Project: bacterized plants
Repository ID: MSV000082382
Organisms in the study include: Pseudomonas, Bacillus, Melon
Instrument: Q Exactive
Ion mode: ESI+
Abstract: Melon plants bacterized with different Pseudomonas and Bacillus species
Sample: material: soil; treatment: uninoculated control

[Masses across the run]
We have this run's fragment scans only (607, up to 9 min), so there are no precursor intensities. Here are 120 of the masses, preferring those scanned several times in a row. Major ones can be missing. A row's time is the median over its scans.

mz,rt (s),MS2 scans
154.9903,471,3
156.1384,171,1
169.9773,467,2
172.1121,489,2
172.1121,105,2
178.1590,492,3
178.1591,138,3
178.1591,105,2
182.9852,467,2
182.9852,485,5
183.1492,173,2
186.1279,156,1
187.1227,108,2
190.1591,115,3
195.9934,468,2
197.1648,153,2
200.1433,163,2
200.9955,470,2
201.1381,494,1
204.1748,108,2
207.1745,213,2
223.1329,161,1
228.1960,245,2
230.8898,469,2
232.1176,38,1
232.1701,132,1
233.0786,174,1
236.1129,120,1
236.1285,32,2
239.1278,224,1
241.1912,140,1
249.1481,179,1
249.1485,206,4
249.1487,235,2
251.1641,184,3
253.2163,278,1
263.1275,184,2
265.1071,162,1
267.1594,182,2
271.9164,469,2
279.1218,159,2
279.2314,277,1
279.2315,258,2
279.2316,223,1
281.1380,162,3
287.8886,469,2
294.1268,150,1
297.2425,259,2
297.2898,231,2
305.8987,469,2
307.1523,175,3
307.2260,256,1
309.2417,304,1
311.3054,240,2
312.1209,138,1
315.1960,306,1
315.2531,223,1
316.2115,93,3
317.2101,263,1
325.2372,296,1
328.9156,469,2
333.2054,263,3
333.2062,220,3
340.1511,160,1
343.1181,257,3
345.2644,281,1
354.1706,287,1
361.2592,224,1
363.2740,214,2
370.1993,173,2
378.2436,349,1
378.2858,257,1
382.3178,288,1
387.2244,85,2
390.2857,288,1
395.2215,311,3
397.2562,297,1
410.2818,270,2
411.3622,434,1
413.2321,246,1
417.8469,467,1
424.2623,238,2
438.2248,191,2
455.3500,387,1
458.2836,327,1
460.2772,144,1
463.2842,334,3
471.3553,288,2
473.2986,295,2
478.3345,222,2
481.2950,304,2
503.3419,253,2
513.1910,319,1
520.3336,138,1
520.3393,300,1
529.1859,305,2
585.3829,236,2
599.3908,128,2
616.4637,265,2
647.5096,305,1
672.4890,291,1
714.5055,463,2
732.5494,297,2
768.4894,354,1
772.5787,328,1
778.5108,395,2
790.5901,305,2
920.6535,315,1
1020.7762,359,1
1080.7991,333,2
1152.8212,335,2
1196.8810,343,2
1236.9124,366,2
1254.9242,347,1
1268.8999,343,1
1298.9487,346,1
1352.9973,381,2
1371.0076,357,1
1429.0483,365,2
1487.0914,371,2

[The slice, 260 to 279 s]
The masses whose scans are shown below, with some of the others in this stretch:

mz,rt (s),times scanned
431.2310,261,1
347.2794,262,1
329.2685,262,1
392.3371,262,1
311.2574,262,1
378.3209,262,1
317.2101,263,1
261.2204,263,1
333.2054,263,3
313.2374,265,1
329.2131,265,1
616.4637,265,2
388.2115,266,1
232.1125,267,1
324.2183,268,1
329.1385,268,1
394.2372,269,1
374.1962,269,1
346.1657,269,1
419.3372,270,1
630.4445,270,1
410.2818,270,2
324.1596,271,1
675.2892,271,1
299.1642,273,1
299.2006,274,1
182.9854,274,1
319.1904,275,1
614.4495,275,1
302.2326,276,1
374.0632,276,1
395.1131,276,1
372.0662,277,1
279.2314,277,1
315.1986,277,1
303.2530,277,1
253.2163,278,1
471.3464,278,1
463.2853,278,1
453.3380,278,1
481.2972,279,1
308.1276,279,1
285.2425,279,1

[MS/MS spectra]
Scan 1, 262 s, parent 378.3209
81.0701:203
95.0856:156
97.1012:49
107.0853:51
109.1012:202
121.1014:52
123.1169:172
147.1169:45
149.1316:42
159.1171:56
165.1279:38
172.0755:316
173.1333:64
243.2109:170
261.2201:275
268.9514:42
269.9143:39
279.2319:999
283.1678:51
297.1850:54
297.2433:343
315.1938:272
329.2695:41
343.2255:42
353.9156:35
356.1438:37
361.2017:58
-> Ion C20H44NO5+, likely [M+NH4]+ of C20H40O5; structure open. Estimated probability 0.96. Likely class: Fatty Acyls.
Peak formulas, by exact mass:
  81.0701 C6H9+
  95.0856 C7H11+
  97.1012 C7H13+
  107.0853 C8H11+
  109.1012 C8H13+
  121.1014 C9H13+
  123.1169 C9H15+
  147.1169 C11H15+
  149.1316 C11H17+
  159.1171 C12H15+
  173.1333 C13H17+
  261.2201 C18H29O+
  279.2319 C18H31O2+
  297.2433 C18H33O3+
  329.2695 C19H37O4+

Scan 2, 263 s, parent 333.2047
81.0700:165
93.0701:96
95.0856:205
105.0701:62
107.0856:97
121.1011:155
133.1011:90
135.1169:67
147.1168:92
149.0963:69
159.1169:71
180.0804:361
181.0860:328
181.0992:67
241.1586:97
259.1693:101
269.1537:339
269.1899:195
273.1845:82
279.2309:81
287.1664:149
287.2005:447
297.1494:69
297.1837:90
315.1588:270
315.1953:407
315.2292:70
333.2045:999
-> Best ion formula, uncertain: C20H29O4+. Estimated probability 0.79.
Peak formulas, by exact mass:
  81.0700 C6H9+
  93.0701 C7H9+
  95.0856 C7H11+
  105.0701 C8H9+
  107.0856 C8H11+
  121.1011 C9H13+
  133.1011 C10H13+
  135.1169 C10H15+ (loss of C10H14O4)
  147.1168 C11H15+ (loss of C9H14O4)
  149.0963 C10H13O+ (loss of C10H16O3)
  159.1169 C12H15+ (loss of C8H14O4)
  181.0860 C10H13O3+ (loss of C10H16O)
  241.1586 C17H21O+ (loss of C3H8O3)
  259.1693 C17H23O2+ (loss of C3H6O2)
  269.1537 C18H21O2+
  269.1899 C19H25O+ (loss of CH2O2 + H2O)
  273.1845 C18H25O2+ (loss of C2H4O2)
  287.2005 C19H27O2+ (loss of CH2O2)
  297.1837 C20H25O2+ (loss of 2 H2O)
  315.1953 C20H27O3+ (loss of H2O)
  333.2045 C20H29O4+ precursor

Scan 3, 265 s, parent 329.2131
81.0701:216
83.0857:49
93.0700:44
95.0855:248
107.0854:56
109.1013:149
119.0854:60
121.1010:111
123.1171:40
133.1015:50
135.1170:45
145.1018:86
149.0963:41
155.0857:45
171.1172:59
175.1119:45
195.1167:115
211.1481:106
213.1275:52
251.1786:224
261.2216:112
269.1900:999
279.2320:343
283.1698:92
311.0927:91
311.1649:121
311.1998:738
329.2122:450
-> Ion C21H29O3+, likely [M+H]+ of C21H28O3; structure open. Estimated probability 0.71.
Peak formulas, by exact mass:
  81.0701 C6H9+
  83.0857 C6H11+
  93.0700 C7H9+
  95.0855 C7H11+
  107.0854 C8H11+
  109.1013 C8H13+
  119.0854 C9H11+
  121.1010 C9H13+
  123.1171 C9H15+
  133.1015 C10H13+ (loss of C11H16O3)
  135.1170 C10H15+ (loss of C11H14O3)
  145.1018 C11H13+ (loss of C10H16O3)
  149.0963 C10H13O+ (loss of C11H16O2)
  155.0857 C12H11+ (loss of C9H18O3)
  171.1172 C13H15+ (loss of C8H14O3)
  175.1119 C12H15O+ (loss of C9H14O2)
  195.1167 C15H15+ (loss of C6H14O3)
  211.1481 C16H19+ (loss of C5H10O3)
  213.1275 C15H17O+ (loss of C6H12O2)
  251.1786 C19H23+ (loss of C2H6O3)
  269.1900 C19H25O+ (loss of C2H4O2)
  283.1698 C19H23O2+ (loss of C2H6O)
  311.1998 C21H27O2+ (loss of H2O)
  329.2122 C21H29O3+ precursor

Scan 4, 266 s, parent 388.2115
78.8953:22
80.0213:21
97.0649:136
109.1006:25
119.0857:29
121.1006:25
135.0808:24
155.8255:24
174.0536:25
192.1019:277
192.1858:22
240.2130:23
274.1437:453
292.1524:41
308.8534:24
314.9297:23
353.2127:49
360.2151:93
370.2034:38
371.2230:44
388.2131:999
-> Best ion formula, uncertain: C22H30NO5+. Estimated probability 0.74.
Peak formulas, by exact mass:
  97.0649 C6H9O+
  109.1006 C8H13+
  119.0857 C9H11+
  121.1006 C9H13+
  135.0808 C9H11O+
  192.1019 C11H14NO2+ (loss of C11H16O3)
  274.1437 C16H20NO3+ (loss of C6H10O2)
  360.2151 C21H30NO4+ (loss of CO)
  370.2034 C22H28NO4+ (loss of H2O)
  388.2131 C22H30NO5+ precursor

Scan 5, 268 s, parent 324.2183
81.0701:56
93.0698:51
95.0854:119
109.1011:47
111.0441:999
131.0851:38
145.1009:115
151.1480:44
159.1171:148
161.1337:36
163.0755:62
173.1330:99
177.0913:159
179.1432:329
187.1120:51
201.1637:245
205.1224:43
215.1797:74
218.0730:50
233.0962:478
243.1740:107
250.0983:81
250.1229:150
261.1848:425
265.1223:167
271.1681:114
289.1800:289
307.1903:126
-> Ion C18H30NO4+, likely [M+NH4]+ of C18H26O4; structure open. Estimated probability 0.98.
Peak formulas, by exact mass:
  81.0701 C6H9+
  93.0698 C7H9+
  95.0854 C7H11+
  109.1011 C8H13+
  111.0441 C6H7O2+
  145.1009 C11H13+ (loss of C7H17NO4)
  151.1480 C11H19+ (loss of C7H11NO4)
  159.1171 C12H15+ (loss of C6H15NO4)
  163.0755 C10H11O2+ (loss of C8H19NO2)
  173.1330 C13H17+ (loss of C5H13NO4)
  177.0913 C11H13O2+ (loss of C7H17NO2)
  179.1432 C12H19O+ (loss of C6H11NO3)
  201.1637 C15H21+ (loss of C3H9NO4)
  205.1224 C13H17O2+ (loss of C5H13NO2)
  215.1797 C16H23+ (loss of C2H7NO4)
  243.1740 C17H23O+
  261.1848 C17H25O2+ (loss of CH5NO2)
  271.1681 C18H23O2+ (loss of 2 H2O + NH3)
  289.1800 C18H25O3+ (loss of H2O + NH3)
  307.1903 C18H27O4+ (loss of NH3)

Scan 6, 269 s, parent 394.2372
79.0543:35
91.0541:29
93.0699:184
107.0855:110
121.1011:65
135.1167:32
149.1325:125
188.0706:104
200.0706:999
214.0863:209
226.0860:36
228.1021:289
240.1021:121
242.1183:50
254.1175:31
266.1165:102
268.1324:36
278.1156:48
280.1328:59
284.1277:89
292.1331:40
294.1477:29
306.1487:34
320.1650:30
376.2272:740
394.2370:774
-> Composition C25H32NO3+; not identified further. Estimated probability 1.00.
Peak formulas, by exact mass:
  93.0699 C7H9+
  107.0855 C8H11+
  121.1011 C9H13+
  149.1325 C11H17+
  188.0706 C11H10NO2+
  200.0706 C12H10NO2+ (loss of C13H22O)
  214.0863 C13H12NO2+ (loss of C12H20O)
  228.1021 C14H14NO2+ (loss of C11H18O)
  240.1021 C15H14NO2+ (loss of C10H18O)
  242.1183 C15H16NO2+ (loss of C10H16O)
  266.1165 C17H16NO2+ (loss of C8H16O)
  280.1328 C18H18NO2+ (loss of C7H14O)
  284.1277 C17H18NO3+ (loss of C8H14)
  292.1331 C19H18NO2+ (loss of C6H14O)
  376.2272 C25H30NO2+ (loss of H2O)
  394.2370 C25H32NO3+ precursor

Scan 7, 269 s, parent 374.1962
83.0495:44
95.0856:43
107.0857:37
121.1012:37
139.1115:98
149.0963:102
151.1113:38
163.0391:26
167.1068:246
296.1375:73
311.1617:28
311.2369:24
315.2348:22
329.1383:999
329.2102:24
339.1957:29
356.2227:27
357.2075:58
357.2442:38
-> Best ion formula, uncertain: C21H28NO5+. Estimated probability 0.60.
Peak formulas, by exact mass:
  83.0495 C5H7O+
  95.0856 C7H11+
  139.1115 C9H15O+
  149.0963 C10H13O+
  167.1068 C10H15O2+
  329.1383 C19H21O5+ (loss of C2H7N)

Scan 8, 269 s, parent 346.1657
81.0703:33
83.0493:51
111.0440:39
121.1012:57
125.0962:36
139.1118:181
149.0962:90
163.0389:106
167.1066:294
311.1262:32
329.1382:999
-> Ion C19H24NO5+, likely [M+NH4]+ of C19H20O5; structure open. Estimated probability 0.99.
Candidates for C19H20O5 [M+NH4]+, with the chance of each:
  7-[3-(5,5-dimethyl-4-oxofuran-2-yl)butoxy]chromen-2-one, CC(CCOc1ccc2ccc(=O)oc2c1)C1=CC(=O)C(C)(C)O1: 26%
  other: 74%
Peak formulas, by exact mass:
  83.0493 C5H7O+
  121.1012 C9H13+
  139.1118 C9H15O+
  149.0962 C10H13O+ (loss of C9H11NO4)
  163.0389 C9H7O3+ (loss of C10H17NO2)
  167.1066 C10H15O2+ (loss of C9H9NO3)
  329.1382 C19H21O5+ (loss of NH3)

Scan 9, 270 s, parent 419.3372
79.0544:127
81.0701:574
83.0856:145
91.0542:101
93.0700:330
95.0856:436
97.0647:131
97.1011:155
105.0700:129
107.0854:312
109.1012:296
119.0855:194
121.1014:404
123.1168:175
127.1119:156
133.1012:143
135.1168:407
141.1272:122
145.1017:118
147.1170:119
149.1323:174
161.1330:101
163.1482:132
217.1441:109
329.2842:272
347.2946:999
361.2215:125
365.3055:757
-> Neutral losses: 3 H2O to 365.3055. Tentative formulas, best first: C23H47O6+, score 0.82. The first would be C23H46O6 as [M+H]+. Under C23H47O6+: fragments: 365.3055 C23H41O3+, 347.2946 C23H39O2+, 329.2842 C23H37O+, 217.1441 C11H21O4+, 163.1482 C12H19+, 161.1330 C12H17+, 149.1323 C11H17+, 147.1170 C11H15+, 145.1017 C11H13+, 141.1272 C9H17O+, 135.1168 C10H15+, 133.1012 C10H13+, 127.1119 C8H15O+, 123.1168 C9H15+, 121.1014 C9H13+, 119.0855 C9H11+, 109.1012 C8H13+, 107.0854 C8H11+, 105.0700 C8H9+, 97.1011 C7H13+, 97.0647 C6H9O+, 95.0856 C7H11+, 93.0700 C7H9+, 91.0542 C7H7+, 83.0856 C6H11+, 81.0701 C6H9+, 79.0544 C6H7+. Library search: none.

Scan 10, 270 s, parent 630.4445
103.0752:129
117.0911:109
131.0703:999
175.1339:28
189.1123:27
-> Ion C30H64NO12+, likely [M+NH4]+ of C30H60O12; structure open. Estimated probability 0.90.
Candidates for C30H60O12 [M+NH4]+, with the chance of each:
  CC(O)COC(C)COC(C)COC(C)COC(C)COC(C)COC(C)COC(C)COC(C)COC(C)C(=O)O (in silico): 17%
  CC(O)COC(C)COC(C)COC(C)COC(C)COC(C)COC(C)COC(C)COC(C)COCCC(=O)O: 6%
  other: 77%
Peak formulas, by exact mass:
  103.0752 C5H11O2+
  117.0911 C6H13O2+
  131.0703 C6H11O3+

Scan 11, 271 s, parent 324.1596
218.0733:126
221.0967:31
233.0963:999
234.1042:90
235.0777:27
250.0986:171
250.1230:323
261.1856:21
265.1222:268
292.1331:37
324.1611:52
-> Ion C20H22NO3+, likely [M+H]+ of C20H21NO3; structure open. Estimated probability 0.96.
Candidates for C20H21NO3 [M+H]+, with the chance of each:
  N-Acetylnornuciferine, COc1cc2c3c(c1OC)-c1ccccc1CC3N(C(C)=O)CC2: 36%
  N-[2-(3,4-dimethoxyphenanthren-1-yl)ethyl]acetamide, COc1cc(CCNC(C)=O)c2ccc3ccccc3c2c1OC: 4%
  other: 60%
Peak formulas, by exact mass:
  218.0733 C16H10O+•
  233.0963 C17H13O+ (loss of C3H9NO2)
  250.0986 C17H14O2+•
  250.1230 C17H16NO+ (loss of C3H6O2)
  265.1222 C18H17O2+ (loss of C2H5NO)
  324.1611 C20H22NO3+ precursor

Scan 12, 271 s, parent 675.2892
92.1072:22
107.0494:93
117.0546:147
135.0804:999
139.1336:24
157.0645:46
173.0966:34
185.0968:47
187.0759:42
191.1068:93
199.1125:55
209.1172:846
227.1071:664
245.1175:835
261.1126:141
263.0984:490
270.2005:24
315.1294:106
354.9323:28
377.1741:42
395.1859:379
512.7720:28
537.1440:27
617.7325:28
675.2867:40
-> Low-mass fragments fit 117.0546 C5H9O3+, 107.0494 C7H7O+. No formula scored well. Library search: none.

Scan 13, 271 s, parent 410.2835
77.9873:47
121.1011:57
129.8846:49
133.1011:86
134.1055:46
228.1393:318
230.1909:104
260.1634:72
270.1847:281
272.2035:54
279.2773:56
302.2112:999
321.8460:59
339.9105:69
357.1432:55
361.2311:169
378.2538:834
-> Likely Marineosin a, COC1CC(c2ccc[nH]2)=NC12OC(C)CC1CCCCCCCc3ccc([nH]3)C12 (C25H35N3O2, [M+H]+). Estimated probability 0.84. Likely class: Oxanes.
Candidates for C25H35N3O2 [M+H]+, with the chance of each:
  Marineosin a, COC1CC(c2ccc[nH]2)=NC12OC(C)CC1CCCCCCCc3ccc([nH]3)C12: 84%
  other: 16%
Peak formulas, by exact mass:
  121.1011 C9H13+
  133.1011 C10H13+
  228.1393 C15H18NO+ (loss of C10H18N2O)
  230.1909 C16H24N+ (loss of C9H12N2O2)
  260.1634 C16H22NO2+ (loss of C9H14N2)
  270.1847 C18H24NO+ (loss of C7H12N2O)
  302.2112 C19H28NO2+ (loss of C6H8N2)
  378.2538 C24H32N3O+ (loss of CH4O)

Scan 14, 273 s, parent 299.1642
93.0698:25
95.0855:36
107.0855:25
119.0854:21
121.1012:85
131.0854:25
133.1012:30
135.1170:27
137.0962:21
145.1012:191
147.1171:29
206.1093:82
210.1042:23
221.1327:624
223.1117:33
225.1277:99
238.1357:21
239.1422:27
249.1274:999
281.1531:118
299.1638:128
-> Composition C19H23O3+; not identified further. Estimated probability 0.99.
Peak formulas, by exact mass:
  121.1012 C9H13+ (loss of C10H10O3)
  145.1012 C11H13+ (loss of C8H10O3)
  221.1327 C17H17+ (loss of C2H6O3)
  225.1277 C16H17O+ (loss of C3H6O2)
  249.1274 C18H17O+
  281.1531 C19H21O2+ (loss of H2O)
  299.1638 C19H23O3+ precursor

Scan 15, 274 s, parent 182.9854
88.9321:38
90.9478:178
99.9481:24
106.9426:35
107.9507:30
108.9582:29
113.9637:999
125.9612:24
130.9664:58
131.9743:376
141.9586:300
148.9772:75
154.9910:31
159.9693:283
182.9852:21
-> Likely inorganic or metal-containing ion. Estimated probability 0.80.

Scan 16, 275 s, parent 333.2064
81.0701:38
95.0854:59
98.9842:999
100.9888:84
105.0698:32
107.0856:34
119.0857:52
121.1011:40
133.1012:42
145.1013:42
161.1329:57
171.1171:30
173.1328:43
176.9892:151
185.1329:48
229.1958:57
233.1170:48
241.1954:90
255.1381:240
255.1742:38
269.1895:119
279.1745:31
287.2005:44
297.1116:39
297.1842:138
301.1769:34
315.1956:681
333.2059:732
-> Composition C20H29O4+; not identified further. Estimated probability 1.00.
Peak formulas, by exact mass:
  95.0854 C7H11+
  119.0857 C9H11+
  133.1012 C10H13+
  145.1013 C11H13+ (loss of C9H16O4)
  161.1329 C12H17+ (loss of C8H12O4)
  173.1328 C13H17+ (loss of C7H12O4)
  185.1329 C14H17+ (loss of C6H12O4)
  229.1958 C17H25+ (loss of C3H4O4)
  233.1170 C14H17O3+ (loss of C6H12O)
  241.1954 C18H25+ (loss of C2H4O4)
  255.1381 C17H19O2+
  269.1895 C19H25O+ (loss of CH2O2 + H2O)
  287.2005 C19H27O2+ (loss of CH2O2)
  297.1842 C20H25O2+ (loss of 2 H2O)
  315.1956 C20H27O3+ (loss of H2O)
  333.2059 C20H29O4+ precursor

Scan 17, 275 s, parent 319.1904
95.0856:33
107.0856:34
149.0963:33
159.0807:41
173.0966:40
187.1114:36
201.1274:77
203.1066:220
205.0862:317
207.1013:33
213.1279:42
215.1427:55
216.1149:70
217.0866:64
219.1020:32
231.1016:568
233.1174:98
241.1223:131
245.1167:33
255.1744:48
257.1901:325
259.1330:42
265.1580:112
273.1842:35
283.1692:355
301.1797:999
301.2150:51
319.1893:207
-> Ion C19H27O4+, likely [M+H]+ of C19H26O4; structure open. Estimated probability 0.95.
Peak formulas, by exact mass:
  159.0807 C11H11O+ (loss of C8H16O3)
  173.0966 C12H13O+ (loss of C7H14O3)
  201.1274 C14H17O+ (loss of C5H10O3)
  203.1066 C13H15O2+ (loss of C6H12O2)
  205.0862 C12H13O3+ (loss of C7H14O)
  213.1279 C15H17O+ (loss of C4H10O3)
  215.1427 C15H19O+ (loss of C4H8O3)
  217.0866 C13H13O3+ (loss of C6H14O)
  231.1016 C14H15O3+ (loss of C5H12O)
  233.1174 C14H17O3+ (loss of C5H10O)
  241.1223 C16H17O2+
  255.1744 C18H23O+ (loss of CH2O2 + H2O)
  257.1901 C18H25O+ (loss of CH2O3)
  259.1330 C16H19O3+ (loss of C3H8O)
  265.1580 C19H21O+ (loss of 3 H2O)
  283.1692 C19H23O2+ (loss of 2 H2O)
  301.1797 C19H25O3+ (loss of H2O)
  319.1893 C19H27O4+ precursor

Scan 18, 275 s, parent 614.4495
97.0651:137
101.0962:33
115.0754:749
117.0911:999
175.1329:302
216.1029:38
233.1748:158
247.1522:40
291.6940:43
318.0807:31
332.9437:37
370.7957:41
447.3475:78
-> Ion C30H64NO11+, likely [M+NH4]+ of C30H60O11; structure open. Estimated probability 0.94. Likely class: Organooxygen compounds.
Candidates for C30H60O11 [M+NH4]+, with the chance of each:
  CC(O)COC(C)COC(C)COC(C)COC(C)COC(C)COC(C)COC(C)COC(C)COCC1CO1 (in silico): 14%
  CC(CO)OCC(C)OCC(C)OCC(C)OCC(C)OCC(C)OCC(C)OCC(C)OCC(C)OCC1CO1 (in silico): 3%
  other: 83%
Peak formulas, by exact mass:
  97.0651 C6H9O+
  115.0754 C6H11O2+
  117.0911 C6H13O2+
  175.1329 C9H19O3+
  233.1748 C12H25O4+

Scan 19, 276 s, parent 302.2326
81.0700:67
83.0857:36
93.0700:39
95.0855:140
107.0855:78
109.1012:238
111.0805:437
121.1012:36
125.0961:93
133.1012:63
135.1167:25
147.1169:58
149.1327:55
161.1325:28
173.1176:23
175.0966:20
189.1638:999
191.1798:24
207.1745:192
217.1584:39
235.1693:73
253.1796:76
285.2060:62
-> Composition C16H32NO4+; not identified further. Estimated probability 1.00.
Peak formulas, by exact mass:
  81.0700 C6H9+
  95.0855 C7H11+
  107.0855 C8H11+
  109.1012 C8H13+ (loss of C8H19NO4)
  111.0805 C7H11O+ (loss of C9H21NO3)
  125.0961 C8H13O+ (loss of C8H19NO3)
  133.1012 C10H13+
  147.1169 C11H15+
  149.1327 C11H17+
  189.1638 C14H21+
  207.1745 C14H23O+
  235.1693 C15H23O2+
  253.1796 C15H25O3+
  285.2060 C16H29O4+ (loss of NH3)

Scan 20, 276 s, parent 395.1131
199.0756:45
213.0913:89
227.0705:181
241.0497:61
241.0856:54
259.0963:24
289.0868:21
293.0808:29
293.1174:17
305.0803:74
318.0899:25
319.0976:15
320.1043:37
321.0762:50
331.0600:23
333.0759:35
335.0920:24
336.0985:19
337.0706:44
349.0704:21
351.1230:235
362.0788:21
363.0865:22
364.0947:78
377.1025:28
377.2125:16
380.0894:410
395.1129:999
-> Ion C22H19O7+, likely [M+H]+ of C22H18O7; structure open. Estimated probability 0.92.
Candidates for C22H18O7 [M+H]+, with the chance of each:
  Chaihunaphthone, COc1cc2cc3c(c(-c4ccc5c(c4)OCO5)c2c(OC)c1OC)COC3=O: 7%
  deoxydehydropodophyllotoxin, COc1cc(-c2c3c(cc4cc5c(cc24)OCO5)COC3=O)cc(OC)c1OC: 7%
  COc1cc(-c2c3c(cc4cc5c(cc24)OCO5)C(=O)OC3)cc(OC)c1OC: 4%
  COc1cc(OC)c2cc3c(c(-c4ccc5c(c4)OCO5)c2c1OC)COC3=O: 4%
  other: 78%
Peak formulas, by exact mass:
  199.0756 C13H11O2+ (loss of C9H8O5)
  213.0913 C14H13O2+ (loss of C8H6O5)
  227.0705 C14H11O3+ (loss of C8H8O4)
  241.0497 C14H9O4+ (loss of C8H10O3)
  241.0856 C15H13O3+ (loss of C7H6O4)
  259.0963 C15H15O4+ (loss of C7H4O3)
  289.0868 C19H13O3+ (loss of C3H6O4)
  293.0808 C18H13O4+ (loss of C4H6O3)
  293.1174 C19H17O3+ (loss of C3H2O4)
  305.0803 C19H13O4+ (loss of C3H6O3)
  321.0762 C19H13O5+ (loss of C3H6O2)
  331.0600 C20H11O5+
  333.0759 C20H13O5+ (loss of C2H6O2)
  335.0920 C20H15O5+ (loss of C2H4O2)
  337.0706 C19H13O6+ (loss of C3H6O)
  349.0704 C20H13O6+ (loss of C2H6O)
  351.1230 C21H19O5+ (loss of CO2)
  363.0865 C21H15O6+ (loss of CH4O)
  364.0947 C21H16O6+•
  377.1025 C22H17O6+ (loss of H2O)
  380.0894 C21H16O7+•
  395.1129 C22H19O7+ precursor

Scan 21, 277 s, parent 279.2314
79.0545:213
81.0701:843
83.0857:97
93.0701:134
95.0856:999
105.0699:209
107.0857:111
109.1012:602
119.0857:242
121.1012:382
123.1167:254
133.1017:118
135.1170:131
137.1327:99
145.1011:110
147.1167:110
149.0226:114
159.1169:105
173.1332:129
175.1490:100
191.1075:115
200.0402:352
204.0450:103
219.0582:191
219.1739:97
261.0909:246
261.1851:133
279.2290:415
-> Likely the lipid FA 18:3 (C18H30O2, [M+H]+). Estimated probability 0.79.
Peak formulas, by exact mass:
  79.0545 C6H7+
  81.0701 C6H9+ (loss of C12H22O2)
  83.0857 C6H11+ (loss of C12H20O2)
  93.0701 C7H9+ (loss of C11H22O2)
  95.0856 C7H11+ (loss of C11H20O2)
  105.0699 C8H9+ (loss of C10H22O2)
  107.0857 C8H11+ (loss of C10H20O2)
  109.1012 C8H13+ (loss of C10H18O2)
  119.0857 C9H11+ (loss of C9H20O2)
  121.1012 C9H13+ (loss of C9H18O2)
  123.1167 C9H15+ (loss of C9H16O2)
  133.1017 C10H13+ (loss of C8H18O2)
  135.1170 C10H15+ (loss of C8H16O2)
  137.1327 C10H17+ (loss of C8H14O2)
  145.1011 C11H13+
  147.1167 C11H15+ (loss of C7H16O2)
  175.1490 C13H19+ (loss of C5H12O2)
  219.1739 C15H23O+ (loss of C3H8O)
  279.2290 C18H31O2+ precursor

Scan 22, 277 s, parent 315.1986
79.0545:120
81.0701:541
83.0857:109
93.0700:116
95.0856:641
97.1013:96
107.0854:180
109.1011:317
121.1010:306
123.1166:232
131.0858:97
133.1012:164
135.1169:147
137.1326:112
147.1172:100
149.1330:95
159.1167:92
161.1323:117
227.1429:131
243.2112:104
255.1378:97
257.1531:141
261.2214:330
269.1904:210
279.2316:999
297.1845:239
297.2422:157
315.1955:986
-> Low-mass fragments fit 149.1330 C11H17+, 137.1326 C10H17+, 135.1169 C10H15+, 123.1166 C9H15+, 121.1010 C9H13+, 109.1011 C8H13+, 107.0854 C8H11+, 97.1013 C7H13+, 95.0856 C7H11+, 93.0700 C7H9+, 83.0857 C6H11+, 81.0701 C6H9+, 79.0545 C6H7+. No formula scored well. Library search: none.

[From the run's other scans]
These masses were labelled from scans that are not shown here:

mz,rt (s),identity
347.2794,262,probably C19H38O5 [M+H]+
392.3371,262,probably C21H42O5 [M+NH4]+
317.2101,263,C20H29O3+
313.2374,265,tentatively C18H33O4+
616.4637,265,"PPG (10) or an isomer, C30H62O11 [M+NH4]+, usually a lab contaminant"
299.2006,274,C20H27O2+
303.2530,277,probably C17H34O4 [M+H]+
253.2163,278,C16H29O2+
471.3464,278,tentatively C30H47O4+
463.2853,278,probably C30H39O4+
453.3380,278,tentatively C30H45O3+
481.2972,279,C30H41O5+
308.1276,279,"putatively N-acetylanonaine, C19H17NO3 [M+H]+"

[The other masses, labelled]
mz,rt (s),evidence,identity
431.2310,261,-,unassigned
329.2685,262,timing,probably [M+H-H2O]+ of the molecule that gives 347.2794 (C19H38O5)
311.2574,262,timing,probably [M+H-2H2O]+ of the molecule that gives 347.2794 (C19H38O5)
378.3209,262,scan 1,probably C20H40O5 [M+NH4]+
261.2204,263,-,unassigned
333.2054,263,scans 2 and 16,tentatively C20H29O4+
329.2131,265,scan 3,probably C21H28O3 [M+H]+
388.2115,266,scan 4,tentatively C22H30NO5+
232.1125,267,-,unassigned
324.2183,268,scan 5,probably C18H26O4 [M+NH4]+
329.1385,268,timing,probably [M+H]+ of the molecule that gives 346.1657 (C19H20O5)
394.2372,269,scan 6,C25H32NO3+
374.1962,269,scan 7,tentatively C21H28NO5+
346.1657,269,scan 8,probably C19H20O5 [M+NH4]+
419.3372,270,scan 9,unassigned
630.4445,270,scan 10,probably C30H60O12 [M+NH4]+
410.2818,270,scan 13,"likely Marineosin a, C25H35N3O2 [M+H]+"
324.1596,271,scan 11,probably C20H21NO3 [M+H]+
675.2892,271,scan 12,unassigned
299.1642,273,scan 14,C19H23O3+
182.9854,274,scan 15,probably an inorganic or metal-containing ion
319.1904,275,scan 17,probably C19H26O4 [M+H]+
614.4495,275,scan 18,probably C30H60O11 [M+NH4]+
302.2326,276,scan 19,C16H32NO4+
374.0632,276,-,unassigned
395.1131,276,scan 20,probably C22H18O7 [M+H]+
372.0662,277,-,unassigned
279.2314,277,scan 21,"likely FA 18:3, C18H30O2 [M+H]+"
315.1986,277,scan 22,unassigned
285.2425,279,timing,probably [M+H-H2O]+ of the molecule that gives 303.2530 (C17H34O4)

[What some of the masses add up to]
- At 262 s, 3 masses probably come from one molecule, C19H38O5: 347.2794 [M+H]+, 329.2685 [M+H-H2O]+ and 311.2574 [M+H-2H2O]+.
- At 269 s, 2 masses probably come from one molecule, C19H20O5: 346.1657 [M+NH4]+ and 329.1385 [M+H]+.
- At 277 s, 2 masses probably come from one molecule, C17H34O4: 303.2530 [M+H]+ and 285.2425 [M+H-H2O]+.